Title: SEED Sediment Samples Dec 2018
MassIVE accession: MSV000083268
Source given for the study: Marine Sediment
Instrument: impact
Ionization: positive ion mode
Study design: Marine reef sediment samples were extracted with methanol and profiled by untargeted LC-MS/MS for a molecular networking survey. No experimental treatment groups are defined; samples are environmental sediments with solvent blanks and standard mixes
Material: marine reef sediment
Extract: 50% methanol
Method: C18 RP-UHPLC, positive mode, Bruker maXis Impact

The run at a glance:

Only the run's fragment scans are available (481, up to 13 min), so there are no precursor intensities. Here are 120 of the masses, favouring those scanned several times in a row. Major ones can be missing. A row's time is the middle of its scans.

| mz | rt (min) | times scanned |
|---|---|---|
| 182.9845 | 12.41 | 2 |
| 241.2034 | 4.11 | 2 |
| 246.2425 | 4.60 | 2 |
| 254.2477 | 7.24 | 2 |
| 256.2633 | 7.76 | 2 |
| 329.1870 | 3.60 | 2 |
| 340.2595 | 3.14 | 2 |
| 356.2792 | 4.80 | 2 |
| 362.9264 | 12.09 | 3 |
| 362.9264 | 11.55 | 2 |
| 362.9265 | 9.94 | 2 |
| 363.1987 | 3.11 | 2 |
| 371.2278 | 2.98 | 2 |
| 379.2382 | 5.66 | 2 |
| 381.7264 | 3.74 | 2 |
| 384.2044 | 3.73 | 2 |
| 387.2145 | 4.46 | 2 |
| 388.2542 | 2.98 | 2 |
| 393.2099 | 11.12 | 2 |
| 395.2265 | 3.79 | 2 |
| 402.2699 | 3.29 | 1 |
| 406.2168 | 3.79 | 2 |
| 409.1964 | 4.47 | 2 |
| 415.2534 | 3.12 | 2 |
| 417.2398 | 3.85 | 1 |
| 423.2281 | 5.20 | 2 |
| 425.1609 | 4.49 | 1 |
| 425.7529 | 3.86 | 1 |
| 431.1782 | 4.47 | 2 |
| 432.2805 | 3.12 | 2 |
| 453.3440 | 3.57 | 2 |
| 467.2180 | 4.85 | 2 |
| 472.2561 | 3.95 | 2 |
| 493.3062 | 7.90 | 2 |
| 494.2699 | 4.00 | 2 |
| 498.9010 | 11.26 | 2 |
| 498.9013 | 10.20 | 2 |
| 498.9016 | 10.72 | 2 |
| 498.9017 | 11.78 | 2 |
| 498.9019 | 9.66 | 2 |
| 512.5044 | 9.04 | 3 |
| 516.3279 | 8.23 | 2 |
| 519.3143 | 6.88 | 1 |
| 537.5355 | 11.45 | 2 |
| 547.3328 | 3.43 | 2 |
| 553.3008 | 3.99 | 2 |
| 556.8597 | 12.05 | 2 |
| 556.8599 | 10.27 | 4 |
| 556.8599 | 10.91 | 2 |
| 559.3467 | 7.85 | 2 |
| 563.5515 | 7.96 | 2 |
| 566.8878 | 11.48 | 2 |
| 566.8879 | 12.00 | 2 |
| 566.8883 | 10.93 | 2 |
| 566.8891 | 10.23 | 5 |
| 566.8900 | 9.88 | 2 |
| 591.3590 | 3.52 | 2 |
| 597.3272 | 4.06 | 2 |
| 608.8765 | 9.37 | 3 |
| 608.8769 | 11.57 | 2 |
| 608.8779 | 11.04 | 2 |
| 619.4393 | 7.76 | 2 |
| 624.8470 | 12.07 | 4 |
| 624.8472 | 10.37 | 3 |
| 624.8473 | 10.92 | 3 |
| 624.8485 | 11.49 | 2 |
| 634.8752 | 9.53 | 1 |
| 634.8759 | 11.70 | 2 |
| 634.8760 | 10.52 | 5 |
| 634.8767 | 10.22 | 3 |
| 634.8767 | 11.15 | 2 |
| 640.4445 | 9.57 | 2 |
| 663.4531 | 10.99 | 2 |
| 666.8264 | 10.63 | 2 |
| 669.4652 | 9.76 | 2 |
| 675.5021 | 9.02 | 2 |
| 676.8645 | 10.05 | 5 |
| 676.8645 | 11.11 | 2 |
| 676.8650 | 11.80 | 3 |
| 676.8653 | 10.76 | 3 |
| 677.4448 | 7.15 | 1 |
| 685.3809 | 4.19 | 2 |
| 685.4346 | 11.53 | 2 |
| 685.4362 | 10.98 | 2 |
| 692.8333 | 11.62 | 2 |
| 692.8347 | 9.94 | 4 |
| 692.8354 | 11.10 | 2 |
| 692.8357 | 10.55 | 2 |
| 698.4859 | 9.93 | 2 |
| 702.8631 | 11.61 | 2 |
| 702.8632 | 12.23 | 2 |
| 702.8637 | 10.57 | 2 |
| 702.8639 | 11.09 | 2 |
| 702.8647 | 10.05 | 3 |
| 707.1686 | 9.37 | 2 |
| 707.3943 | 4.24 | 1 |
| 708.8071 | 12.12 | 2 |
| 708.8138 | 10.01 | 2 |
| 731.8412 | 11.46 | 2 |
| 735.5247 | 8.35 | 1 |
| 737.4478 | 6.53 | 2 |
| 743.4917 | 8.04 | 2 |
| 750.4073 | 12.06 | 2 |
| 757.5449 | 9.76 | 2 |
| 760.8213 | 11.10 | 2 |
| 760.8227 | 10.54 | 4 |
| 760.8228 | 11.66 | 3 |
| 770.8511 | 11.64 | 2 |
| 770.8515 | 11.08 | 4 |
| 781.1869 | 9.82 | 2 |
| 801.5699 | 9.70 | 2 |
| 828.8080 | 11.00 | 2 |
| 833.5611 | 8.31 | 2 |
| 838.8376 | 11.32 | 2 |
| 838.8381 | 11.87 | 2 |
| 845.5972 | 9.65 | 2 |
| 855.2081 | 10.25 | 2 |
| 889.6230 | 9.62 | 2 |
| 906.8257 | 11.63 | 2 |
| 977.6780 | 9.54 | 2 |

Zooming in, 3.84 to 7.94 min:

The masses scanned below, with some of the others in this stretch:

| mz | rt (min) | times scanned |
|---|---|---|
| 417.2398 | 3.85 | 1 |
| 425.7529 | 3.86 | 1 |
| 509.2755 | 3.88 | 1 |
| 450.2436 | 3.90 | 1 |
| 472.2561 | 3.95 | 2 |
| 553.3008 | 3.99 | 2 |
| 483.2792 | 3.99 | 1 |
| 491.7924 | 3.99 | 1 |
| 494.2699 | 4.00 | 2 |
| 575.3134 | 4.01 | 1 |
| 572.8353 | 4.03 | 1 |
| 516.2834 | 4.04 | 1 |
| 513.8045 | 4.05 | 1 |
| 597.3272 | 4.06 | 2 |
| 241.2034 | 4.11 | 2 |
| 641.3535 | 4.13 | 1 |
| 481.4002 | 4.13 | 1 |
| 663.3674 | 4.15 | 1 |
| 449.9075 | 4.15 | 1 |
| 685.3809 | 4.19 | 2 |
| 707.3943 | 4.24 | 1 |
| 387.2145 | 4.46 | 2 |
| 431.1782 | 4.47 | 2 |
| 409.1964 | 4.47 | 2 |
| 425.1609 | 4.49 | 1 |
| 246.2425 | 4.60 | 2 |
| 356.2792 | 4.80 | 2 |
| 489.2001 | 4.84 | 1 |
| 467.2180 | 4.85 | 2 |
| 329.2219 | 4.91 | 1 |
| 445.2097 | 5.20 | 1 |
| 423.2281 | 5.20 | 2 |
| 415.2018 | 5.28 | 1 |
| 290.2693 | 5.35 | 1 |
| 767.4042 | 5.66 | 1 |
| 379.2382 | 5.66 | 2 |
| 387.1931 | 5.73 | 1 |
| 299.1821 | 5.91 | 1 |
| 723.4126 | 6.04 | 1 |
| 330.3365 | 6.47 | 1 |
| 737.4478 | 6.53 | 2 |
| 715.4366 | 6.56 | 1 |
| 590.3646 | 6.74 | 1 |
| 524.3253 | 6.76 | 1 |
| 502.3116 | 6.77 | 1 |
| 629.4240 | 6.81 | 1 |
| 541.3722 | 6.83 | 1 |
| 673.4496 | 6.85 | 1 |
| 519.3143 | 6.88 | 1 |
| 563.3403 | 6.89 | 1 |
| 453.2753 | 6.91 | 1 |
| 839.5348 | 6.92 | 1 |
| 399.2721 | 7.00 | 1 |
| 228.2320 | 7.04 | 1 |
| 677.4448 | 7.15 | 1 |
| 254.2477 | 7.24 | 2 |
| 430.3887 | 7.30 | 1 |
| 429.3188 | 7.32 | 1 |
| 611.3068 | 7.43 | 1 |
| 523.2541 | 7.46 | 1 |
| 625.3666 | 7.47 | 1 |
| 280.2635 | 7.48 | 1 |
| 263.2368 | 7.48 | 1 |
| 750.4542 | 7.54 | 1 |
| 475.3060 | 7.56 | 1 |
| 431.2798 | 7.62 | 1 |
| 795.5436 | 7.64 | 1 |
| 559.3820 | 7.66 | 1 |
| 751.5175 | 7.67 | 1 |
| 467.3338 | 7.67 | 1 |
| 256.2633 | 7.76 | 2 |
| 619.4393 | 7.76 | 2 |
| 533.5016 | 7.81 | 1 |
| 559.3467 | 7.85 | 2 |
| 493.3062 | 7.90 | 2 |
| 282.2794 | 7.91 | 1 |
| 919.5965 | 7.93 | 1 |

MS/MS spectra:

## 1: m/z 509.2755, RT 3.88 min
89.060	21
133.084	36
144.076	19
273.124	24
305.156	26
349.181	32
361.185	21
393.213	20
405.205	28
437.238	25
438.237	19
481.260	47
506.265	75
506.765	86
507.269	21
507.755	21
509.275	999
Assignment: Small ions: 144.076 C5H10N3O2+, 89.060 C4H9O2+. Often a marker: 89.060 (polyethylene glycol unit); isomers are possible. No formula scored well. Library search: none.

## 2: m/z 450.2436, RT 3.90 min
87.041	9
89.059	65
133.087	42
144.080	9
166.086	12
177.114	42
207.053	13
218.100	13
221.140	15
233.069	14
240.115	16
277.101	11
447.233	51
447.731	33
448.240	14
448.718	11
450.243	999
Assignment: Small ions: 144.080 C10H10N+, 89.059 C4H9O2+. Often a marker: 89.059 (polyethylene glycol unit); isomers are possible. No formula scored well. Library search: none.

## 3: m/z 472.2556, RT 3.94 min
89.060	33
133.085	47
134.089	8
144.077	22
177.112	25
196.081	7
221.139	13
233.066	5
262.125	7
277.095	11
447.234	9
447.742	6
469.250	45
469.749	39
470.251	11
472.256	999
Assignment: Small ions: 144.077 C5H10N3O2+, 133.085 C6H13O3+, 89.060 C4H9O2+. Often a marker: 133.085 (polyethylene glycol unit), 89.060 (polyethylene glycol unit); isomers are possible. No formula scored well. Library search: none.

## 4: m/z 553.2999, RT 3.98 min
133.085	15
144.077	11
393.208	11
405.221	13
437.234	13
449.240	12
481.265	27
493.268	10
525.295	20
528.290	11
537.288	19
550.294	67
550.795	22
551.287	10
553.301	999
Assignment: Small ions: 144.077 C5H10N3O2+, 133.085 C6H13O3+. Often a marker: 133.085 (polyethylene glycol unit); isomers are possible. No formula scored well. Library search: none.

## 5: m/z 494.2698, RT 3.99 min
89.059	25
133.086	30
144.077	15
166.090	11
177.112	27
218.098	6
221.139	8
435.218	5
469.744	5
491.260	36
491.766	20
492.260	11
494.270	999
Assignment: Small ions: 144.077 C5H10N3O2+, 133.086 C6H13O3+. Often a marker: 133.086 (polyethylene glycol unit); isomers are possible. No formula scored well. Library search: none.

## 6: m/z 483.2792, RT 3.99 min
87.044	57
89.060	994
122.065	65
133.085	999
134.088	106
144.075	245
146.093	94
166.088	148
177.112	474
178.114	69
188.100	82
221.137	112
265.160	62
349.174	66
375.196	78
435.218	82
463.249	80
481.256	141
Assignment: Small ions: 89.060 C4H9O2+, 87.044 C4H7O2+. Often a marker: 89.060 (polyethylene glycol unit); isomers are possible. No formula scored well. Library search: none.

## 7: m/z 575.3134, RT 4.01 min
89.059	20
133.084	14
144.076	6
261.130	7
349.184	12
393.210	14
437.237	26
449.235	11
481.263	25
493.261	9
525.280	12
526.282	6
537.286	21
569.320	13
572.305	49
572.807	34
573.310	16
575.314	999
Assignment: Small ions: 144.076 C5H10N3O2+, 89.059 C4H9O2+. Often a marker: 89.059 (polyethylene glycol unit); isomers are possible. No formula scored well. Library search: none.

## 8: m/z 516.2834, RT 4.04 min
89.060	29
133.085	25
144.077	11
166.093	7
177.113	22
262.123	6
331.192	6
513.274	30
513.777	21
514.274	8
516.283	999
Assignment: Ion formula probably C22H46NO10S+. This scan alone may not settle the call.

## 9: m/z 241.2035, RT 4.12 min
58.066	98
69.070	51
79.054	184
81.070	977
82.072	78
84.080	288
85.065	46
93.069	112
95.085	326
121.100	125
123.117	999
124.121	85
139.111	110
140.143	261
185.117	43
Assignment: Small ions: 140.143 C9H18N+, 84.080 C5H10N+. Often a marker: 84.080 (lysine or pipecolate immonium); isomers are possible. No formula scored well. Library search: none.

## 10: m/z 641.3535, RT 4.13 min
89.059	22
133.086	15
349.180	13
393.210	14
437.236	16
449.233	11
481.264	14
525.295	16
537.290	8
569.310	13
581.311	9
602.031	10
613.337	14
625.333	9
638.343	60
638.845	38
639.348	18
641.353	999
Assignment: Small ions: 133.086 C6H13O3+, 89.059 C4H9O2+. Often a marker: 133.086 (polyethylene glycol unit), 89.059 (polyethylene glycol unit); isomers are possible. No formula scored well. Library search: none.

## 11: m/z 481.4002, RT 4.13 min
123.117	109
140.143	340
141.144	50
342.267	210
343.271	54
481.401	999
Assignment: Tentatively Bis(2,2,6,6-tetramethyl-4-piperidyl)sebacate, CC1(C)CC(OC(=O)CCCCCCCCC(=O)OC2CC(C)(C)NC(C)(C)C2)CC(C)(C)N1 (C28H52N2O4, [M+H]+). Likely class: Fatty Acyls.
Assigned peaks:
  123.117 C9H15+
  140.143 C9H18N+
  481.401 C28H53N2O4+ precursor
Candidates for C28H52N2O4 [M+H]+, with the chance of each:
  Bis(2,2,6,6-tetramethyl-4-piperidyl)sebacate, CC1(C)CC(OC(=O)CCCCCCCCC(=O)OC2CC(C)(C)NC(C)(C)C2)CC(C)(C)N1 (0.66)
  CCCCCCCC(C(=O)OC1CC(C)(C)NC(C)(C)C1)C(=O)OC1CC(C)(C)NC(C)(C)C1 (0.04)
  other (0.30)

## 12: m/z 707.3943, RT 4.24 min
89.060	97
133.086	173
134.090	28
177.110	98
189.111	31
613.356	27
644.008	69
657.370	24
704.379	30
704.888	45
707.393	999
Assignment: Small ions: 133.086 C6H13O3+, 89.060 C4H9O2+. Often a marker: 133.086 (polyethylene glycol unit), 89.060 (polyethylene glycol unit); isomers are possible. No formula scored well. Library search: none.

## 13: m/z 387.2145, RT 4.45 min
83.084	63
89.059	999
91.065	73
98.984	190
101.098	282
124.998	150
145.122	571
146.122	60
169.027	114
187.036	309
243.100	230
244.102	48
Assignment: Likely bis[2-(2-butoxyethoxy)ethyl] hydrogen phosphate, CCCCOCCOCCOP(=O)(O)OCCOCCOCCCC (C16H35O8P, [M+H]+). Likely class: Organic phosphoric acids and derivatives.
Assigned peaks:
  89.059 C4H9O2+
  98.984 H4O4P+
  145.122 C8H17O2+
  187.036 C4H12O6P+
  243.100 C8H20O6P+ (C8H16O2 lost)
Candidates for C16H35O8P [M+H]+, with the chance of each:
  bis[2-(2-butoxyethoxy)ethyl] hydrogen phosphate, CCCCOCCOCCOP(=O)(O)OCCOCCOCCCC (0.70)
  other (0.30)

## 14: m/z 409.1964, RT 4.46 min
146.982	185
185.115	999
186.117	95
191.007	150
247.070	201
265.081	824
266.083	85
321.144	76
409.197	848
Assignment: Appears at about the same time as scan 13, and together they fit one molecule, C16H35O8P, as [M+H]+ there and [M+Na]+ here. Tentatively bis[2-(2-butoxyethoxy)ethyl] hydrogen phosphate, CCCCOCCOCCOP(=O)(O)OCCOCCOCCCC (C16H35O8P, [M+Na]+).
Assigned peaks:
  146.982 C2H5NaO4P+
  185.115 C8H18NaO3+
  191.007 C4H9NaO5P+
  247.070 C8H17NaO5P+ (C8H18O3 lost)
  265.081 C8H19NaO6P+ (C8H16O2 lost)
  321.144 C12H27NaO6P+ (C4H8O2 lost)
  409.197 C16H35NaO8P+ precursor
Candidates for C16H35O8P [M+Na]+, with the chance of each:
  bis[2-(2-butoxyethoxy)ethyl] hydrogen phosphate, CCCCOCCOCCOP(=O)(O)OCCOCCOCCCC (0.69)
  other (0.31)

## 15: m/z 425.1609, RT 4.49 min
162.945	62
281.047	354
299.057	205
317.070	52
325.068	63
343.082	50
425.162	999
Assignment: Candidate ion formulas, none certain: C25H21N4O3+, score 0.33. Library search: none.

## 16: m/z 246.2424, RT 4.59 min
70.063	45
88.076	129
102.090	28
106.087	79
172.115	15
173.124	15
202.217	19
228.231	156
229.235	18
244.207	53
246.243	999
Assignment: Ion formula C14H32NO2+; adduct and structure open.

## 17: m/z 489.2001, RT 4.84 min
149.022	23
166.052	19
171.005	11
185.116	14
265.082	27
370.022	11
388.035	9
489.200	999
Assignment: Ion formula probably C26H30N2NaO6+. This scan alone may not settle the call.
Assigned peaks:
  149.022 C8H5O3+
  166.052 C11H6N2+•
  185.116 C10H17O3+
  489.200 C26H30N2NaO6+ precursor

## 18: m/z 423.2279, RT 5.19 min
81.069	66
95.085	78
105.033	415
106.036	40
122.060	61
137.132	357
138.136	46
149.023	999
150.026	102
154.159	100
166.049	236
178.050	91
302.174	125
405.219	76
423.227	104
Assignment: C25H31N2O4+; most likely C25H30N2O4 as [M+H]+. No structure assigned.
Assigned peaks:
  81.069 C6H9+
  95.085 C7H11+
  105.033 C7H5O+
  122.060 C7H8NO+
  137.132 C10H17+
  149.023 C8H5O3+
  154.159 C10H20N+
  166.049 C8H8NO3+
  178.050 C9H8NO3+
  302.174 C18H24NO3+ (C7H7NO lost)
  423.227 C25H31N2O4+ precursor

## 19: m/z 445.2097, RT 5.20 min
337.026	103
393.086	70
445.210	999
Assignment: Elutes with scan 18, and together they fit one molecule, C25H30N2O4, as [M+H]+ there and [M+Na]+ here. The ion is then C25H30N2NaO4+.

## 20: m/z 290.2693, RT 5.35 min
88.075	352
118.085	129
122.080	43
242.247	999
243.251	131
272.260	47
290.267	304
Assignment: Ion formula probably C16H36NO3+.
Assigned peaks:
  118.085 C5H12NO2+ (C11H24O lost)
  122.080 C4H12NO3+ (C12H24 lost)
  242.247 C15H32NO+ (CH4O2 lost)
  290.267 C16H36NO3+ precursor
Candidates for C16H36NO3 [M]+, with the chance of each:
  dodecyl-hydroxy-bis(2-hydroxyethyl)azanium, CCCCCCCCCCCC[N+](O)(CCO)CCO (0.43)
  other (0.57)

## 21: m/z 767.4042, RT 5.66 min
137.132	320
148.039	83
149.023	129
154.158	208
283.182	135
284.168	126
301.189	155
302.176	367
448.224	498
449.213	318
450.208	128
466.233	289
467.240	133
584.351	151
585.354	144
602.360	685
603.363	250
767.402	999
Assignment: C44H55N4O8+; most likely C44H54N4O8 as [M+H]+. No structure assigned.
Assigned peaks:
  137.132 C10H17+
  148.039 C8H6NO2+
  149.023 C8H5O3+
  154.158 C10H20N+
  466.233 C26H32N3O5+
  584.351 C41H46NO2+ (C3H9N3O6 lost)
  585.354 C33H49N2O7+ (C11H6N2O lost)
  767.402 C44H55N4O8+ precursor

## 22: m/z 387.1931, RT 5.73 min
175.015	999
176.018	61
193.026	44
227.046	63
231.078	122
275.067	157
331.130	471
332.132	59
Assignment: Ion formula probably C19H32O6P+.
Assigned peaks:
  175.015 C6H8O4P+
  193.026 C6H10O5P+ (C13H22O lost)
  227.046 C10H12O4P+ (C9H20O2 lost)
  231.078 C10H16O4P+ (C9H16O2 lost)
  275.067 C11H16O6P+ (C8H16 lost)
  331.130 C15H24O6P+ (C4H8 lost)
Candidates for C19H31O6P [M+H]+, with the chance of each:
  CC(C)(C)c1ccc(OP2(=O)OCC(CO)(CO)CO2)c(C(C)(C)C)c1 (in silico) (0.18)
  other (0.82)

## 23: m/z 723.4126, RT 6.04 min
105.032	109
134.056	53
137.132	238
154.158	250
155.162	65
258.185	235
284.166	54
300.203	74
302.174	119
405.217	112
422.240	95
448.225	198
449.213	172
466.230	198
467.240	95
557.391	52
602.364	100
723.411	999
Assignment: C43H55N4O6+; most likely C43H54N4O6 as [M+H]+. No structure assigned.
Assigned peaks:
  105.032 C5H3N3+•
  134.056 C3H8N3O3+
  137.132 C10H17+
  154.158 C10H20N+
  258.185 C17H24NO+
  302.174 C18H24NO3+
  405.217 C25H29N2O3+
  422.240 C22H34N2O6+•
  467.240 C26H33N3O5+•
  602.364 C41H48NO3+ (C2H7N3O3 lost)
  723.411 C43H55N4O6+ precursor

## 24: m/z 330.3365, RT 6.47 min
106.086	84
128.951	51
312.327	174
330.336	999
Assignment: Ion formula C20H44NO2+; adduct and structure open.

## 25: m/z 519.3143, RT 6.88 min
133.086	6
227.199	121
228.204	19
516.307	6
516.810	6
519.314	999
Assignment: Candidate ion formulas, none certain: C30H47O5S+, score 0.40. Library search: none.

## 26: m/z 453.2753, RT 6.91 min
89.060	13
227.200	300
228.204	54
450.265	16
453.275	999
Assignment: Tentatively Repaglinide, CCOc1cc(CC(=O)NC(CC(C)C)c2ccccc2N2CCCCC2)ccc1C(=O)O (C27H36N2O4, [M+H]+). This scan alone may not settle the call.
Assigned peaks:
  227.200 C14H27O2+
  453.275 C27H37N2O4+ precursor
Candidates for C27H36N2O4 [M+H]+, with the chance of each:
  Repaglinide, CCOc1cc(CC(=O)NC(CC(C)C)c2ccccc2N2CCCCC2)ccc1C(=O)O (0.56)
  other (0.44)

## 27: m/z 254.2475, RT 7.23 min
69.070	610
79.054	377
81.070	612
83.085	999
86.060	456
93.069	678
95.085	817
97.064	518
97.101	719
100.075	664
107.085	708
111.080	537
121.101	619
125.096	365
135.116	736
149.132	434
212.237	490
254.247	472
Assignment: C16H32NO+; most likely C16H31NO as [M+H]+. No structure assigned.
Assigned peaks:
  69.070 C5H9+ (C11H23NO lost)
  79.054 C6H7+
  81.070 C6H9+ (C10H23NO lost)
  83.085 C6H11+ (C10H21NO lost)
  86.060 C4H8NO+ (C12H24 lost)
  93.069 C7H9+
  95.085 C7H11+ (C9H21NO lost)
  97.064 C6H9O+ (C10H23N lost)
  97.101 C7H13+ (C9H19NO lost)
  100.075 C5H10NO+ (C11H22 lost)
  107.085 C8H11+
  111.080 C7H11O+ (C9H21N lost)
  121.101 C9H13+
  125.096 C8H13O+ (C8H19N lost)
  135.116 C10H15+
  212.237 C14H30N+ (C2H2O lost)
  254.247 C16H32NO+ precursor

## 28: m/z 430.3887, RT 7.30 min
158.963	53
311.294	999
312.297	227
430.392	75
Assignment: Tentatively bis(2-hydroxyethyl)-methyl-(2-octadecanoyloxyethyl)azanium, CCCCCCCCCCCCCCCCCC(=O)OCC[N+](C)(CCO)CCO or a related isomer (C25H52NO4, [M]+).
Assigned peaks:
  311.294 C20H39O2+ (C5H13NO2 lost)
  430.392 C25H52NO4+ precursor

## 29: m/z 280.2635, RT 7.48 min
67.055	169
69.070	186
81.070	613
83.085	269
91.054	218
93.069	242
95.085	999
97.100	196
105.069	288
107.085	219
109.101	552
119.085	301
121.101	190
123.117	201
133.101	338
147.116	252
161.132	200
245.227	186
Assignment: Tentatively the lipid FA 18:2 amide (C18H33NO, [M+H]+).
Assigned peaks:
  67.055 C5H7+
  69.070 C5H9+
  81.070 C6H9+ (C12H25NO lost)
  83.085 C6H11+ (C12H23NO lost)
  91.054 C7H7+
  93.069 C7H9+ (C11H25NO lost)
  95.085 C7H11+ (C11H23NO lost)
  97.100 C7H13+ (C11H21NO lost)
  105.069 C8H9+
  107.085 C8H11+ (C10H23NO lost)
  109.101 C8H13+ (C10H21NO lost)
  119.085 C9H11+
  121.101 C9H13+ (C9H21NO lost)
  123.117 C9H15+ (C9H19NO lost)
  133.101 C10H13+
  147.116 C11H15+
  245.227 C18H29+ (H2O + NH3 lost)

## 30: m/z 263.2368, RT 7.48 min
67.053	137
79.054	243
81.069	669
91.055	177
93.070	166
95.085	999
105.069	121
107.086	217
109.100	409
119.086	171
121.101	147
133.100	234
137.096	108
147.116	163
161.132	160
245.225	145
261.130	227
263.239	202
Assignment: Appears at about the same time as scan 29, and the two masses fit one molecule, C18H33NO, as [M+H]+ there and [M+H-NH3]+ here. So this ion is probably C18H31O+.
Assigned peaks:
  67.053 C5H7+ (C13H24O lost)
  79.054 C6H7+ (C12H24O lost)
  81.069 C6H9+ (C12H22O lost)
  91.055 C7H7+ (C11H24O lost)
  93.070 C7H9+ (C11H22O lost)
  95.085 C7H11+ (C11H20O lost)
  105.069 C8H9+ (C10H22O lost)
  107.086 C8H11+ (C10H20O lost)
  109.100 C8H13+ (C10H18O lost)
  119.086 C9H11+ (C9H20O lost)
  121.101 C9H13+ (C9H18O lost)
  137.096 C9H13O+ (C9H18 lost)
  147.116 C11H15+ (C7H16O lost)
  161.132 C12H17+ (C6H14O lost)
  245.225 C18H29+ (H2O lost)
  263.239 C18H31O+ precursor

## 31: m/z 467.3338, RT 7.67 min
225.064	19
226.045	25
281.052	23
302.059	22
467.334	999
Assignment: Reads as siloxane background ion. This scan alone may not settle the call.

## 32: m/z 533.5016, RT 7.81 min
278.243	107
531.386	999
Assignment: Ion formula C32H66N2NaO2+; adduct and structure open. Another ion of the same compound would help confirm this. Some main peaks are unassigned, so the spectrum may be mixed.

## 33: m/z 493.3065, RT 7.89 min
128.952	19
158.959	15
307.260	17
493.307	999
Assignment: Ion formula probably C30H41N2O4+. This scan alone may not settle the call.

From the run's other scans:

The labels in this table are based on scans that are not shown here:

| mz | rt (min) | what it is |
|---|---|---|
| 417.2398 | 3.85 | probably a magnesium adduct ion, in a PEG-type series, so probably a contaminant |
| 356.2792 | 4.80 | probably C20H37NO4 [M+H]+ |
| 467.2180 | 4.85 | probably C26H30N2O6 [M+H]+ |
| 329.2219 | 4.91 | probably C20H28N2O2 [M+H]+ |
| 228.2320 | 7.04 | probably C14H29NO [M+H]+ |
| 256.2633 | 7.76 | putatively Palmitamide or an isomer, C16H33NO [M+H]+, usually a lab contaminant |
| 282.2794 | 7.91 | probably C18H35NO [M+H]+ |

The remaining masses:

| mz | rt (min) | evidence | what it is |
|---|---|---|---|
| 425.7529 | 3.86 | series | probably a PEG-type polymer or detergent, in a series 44.026 Da apart in neutral mass |
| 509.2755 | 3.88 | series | probably a PEG-type polymer or detergent, in a series 44.026 Da apart in neutral mass |
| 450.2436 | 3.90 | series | probably a PEG-type polymer or detergent, in a series 44.026 Da apart in neutral mass |
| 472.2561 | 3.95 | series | probably a PEG-type polymer or detergent, in a series 44.026 Da apart in neutral mass |
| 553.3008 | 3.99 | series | probably a PEG-type polymer or detergent, in a series 44.026 Da apart in neutral mass |
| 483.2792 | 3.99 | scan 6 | not assigned |
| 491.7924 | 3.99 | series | probably a PEG-type polymer or detergent, in a series 44.026 Da apart in neutral mass |
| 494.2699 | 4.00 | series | probably a PEG-type polymer or detergent, in a series 44.026 Da apart in neutral mass |
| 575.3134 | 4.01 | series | probably a PEG-type polymer or detergent, in a series 44.026 Da apart in neutral mass |
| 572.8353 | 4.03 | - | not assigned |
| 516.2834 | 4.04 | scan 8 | tentatively C22H46NO10S+, in a PEG-type series, so probably a contaminant |
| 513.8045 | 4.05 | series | probably a PEG-type polymer or detergent, in a series 44.026 Da apart in neutral mass |
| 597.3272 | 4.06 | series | probably a PEG-type polymer or detergent, in a series 44.026 Da apart in neutral mass |
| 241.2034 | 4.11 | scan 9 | not assigned |
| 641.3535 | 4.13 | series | probably a PEG-type polymer or detergent, in a series 44.026 Da apart in neutral mass |
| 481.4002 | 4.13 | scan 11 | tentatively Bis(2,2,6,6-tetramethyl-4-piperidyl)sebacate, C28H52N2O4 [M+H]+, usually a lab contaminant |
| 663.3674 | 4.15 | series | probably a PEG-type polymer or detergent, in a series 44.026 Da apart in neutral mass |
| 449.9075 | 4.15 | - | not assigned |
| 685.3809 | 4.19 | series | probably a PEG-type polymer or detergent, in a series 44.026 Da apart in neutral mass |
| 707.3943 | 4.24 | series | probably a PEG-type polymer or detergent, in a series 44.026 Da apart in neutral mass |
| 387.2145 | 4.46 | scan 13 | likely bis[2-(2-butoxyethoxy)ethyl] hydrogen phosphate, C16H35O8P [M+H]+, usually a lab contaminant |
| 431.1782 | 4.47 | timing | probably [M+2Na-H]+ of the molecule that gives 387.2145 (C16H35O8P), usually a lab contaminant |
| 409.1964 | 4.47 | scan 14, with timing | probably [M+Na]+ of the molecule that gives 387.2145 (C16H35O8P), usually a lab contaminant |
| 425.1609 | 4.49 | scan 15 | not assigned |
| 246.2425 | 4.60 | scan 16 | probably C14H32NO2+ |
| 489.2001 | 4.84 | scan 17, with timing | probably [M+Na]+ of the molecule that gives 467.2180 (C26H30N2O6) |
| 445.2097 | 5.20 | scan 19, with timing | probably [M+Na]+ of the molecule that gives 423.2281 (C25H30N2O4) |
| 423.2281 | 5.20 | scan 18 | probably C25H30N2O4 [M+H]+ |
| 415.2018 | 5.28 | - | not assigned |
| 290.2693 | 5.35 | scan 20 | tentatively C16H36NO3+ |
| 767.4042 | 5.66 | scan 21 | probably C44H54N4O8 [M+H]+ |
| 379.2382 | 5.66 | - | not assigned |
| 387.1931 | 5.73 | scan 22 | tentatively C19H32O6P+ |
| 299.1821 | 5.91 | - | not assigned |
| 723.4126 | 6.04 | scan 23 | probably C43H54N4O6 [M+H]+ |
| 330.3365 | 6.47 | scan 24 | probably C20H44NO2+ |
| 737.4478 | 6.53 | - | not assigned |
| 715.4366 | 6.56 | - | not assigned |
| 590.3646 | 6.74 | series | probably a PEG-type polymer or detergent, in a series 44.026 Da apart in neutral mass |
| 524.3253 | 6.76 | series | probably a PEG-type polymer or detergent, in a series 44.026 Da apart in neutral mass |
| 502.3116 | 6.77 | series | probably a PEG-type polymer or detergent, in a series 44.026 Da apart in neutral mass |
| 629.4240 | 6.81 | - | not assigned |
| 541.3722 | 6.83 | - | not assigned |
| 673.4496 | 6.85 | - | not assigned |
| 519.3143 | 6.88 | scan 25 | not assigned |
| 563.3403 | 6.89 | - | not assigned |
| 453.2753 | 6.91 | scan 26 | tentatively Repaglinide, C27H36N2O4 [M+H]+ |
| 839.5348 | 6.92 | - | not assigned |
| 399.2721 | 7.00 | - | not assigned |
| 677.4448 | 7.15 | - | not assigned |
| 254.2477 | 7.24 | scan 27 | probably C16H31NO [M+H]+ |
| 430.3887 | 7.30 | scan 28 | tentatively bis(2-hydroxyethyl)-methyl-(2-octadecanoyloxyethyl)azanium or an isomer, C25H52NO4 [M]+, usually a lab contaminant |
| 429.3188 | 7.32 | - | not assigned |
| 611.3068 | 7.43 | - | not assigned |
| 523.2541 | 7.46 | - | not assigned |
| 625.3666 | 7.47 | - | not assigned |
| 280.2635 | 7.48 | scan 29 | tentatively FA 18:2 amide, C18H33NO [M+H]+ |
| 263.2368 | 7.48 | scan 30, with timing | probably [M+H-NH3]+ of the molecule that gives 280.2635 (tentatively FA 18:2 amide) |
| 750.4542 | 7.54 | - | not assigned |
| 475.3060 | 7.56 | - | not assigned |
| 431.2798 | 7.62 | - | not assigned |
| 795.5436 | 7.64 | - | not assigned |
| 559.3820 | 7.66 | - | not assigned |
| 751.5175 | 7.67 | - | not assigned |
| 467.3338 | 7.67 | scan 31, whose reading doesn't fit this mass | not assigned |
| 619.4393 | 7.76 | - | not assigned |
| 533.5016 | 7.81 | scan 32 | probably C32H66N2NaO2+ (the spectrum may be mixed) |
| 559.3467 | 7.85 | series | probably a PEG-type polymer or detergent, in a series 44.026 Da apart in neutral mass |
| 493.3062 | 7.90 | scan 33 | tentatively C30H41N2O4+ |
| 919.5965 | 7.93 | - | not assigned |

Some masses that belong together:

- At 4.46 min, 3 masses probably come from one molecule, likely bis[2-(2-butoxyethoxy)ethyl] hydrogen phosphate (C16H35O8P), usually a lab contaminant: 387.2145 [M+H]+, 409.1964 [M+Na]+ and 431.1782 [M+2Na-H]+.
- At 4.85 min, 2 masses probably come from one molecule, C26H30N2O6: 467.2180 [M+H]+ and 489.2001 [M+Na]+.
- At 5.20 min, 2 masses probably come from one molecule, C25H30N2O4: 423.2281 [M+H]+ and 445.2097 [M+Na]+.
- At 7.48 min, 2 masses probably come from one molecule, tentatively FA 18:2 amide (C18H33NO): 280.2635 [M+H]+ and 263.2368 [M+H-NH3]+.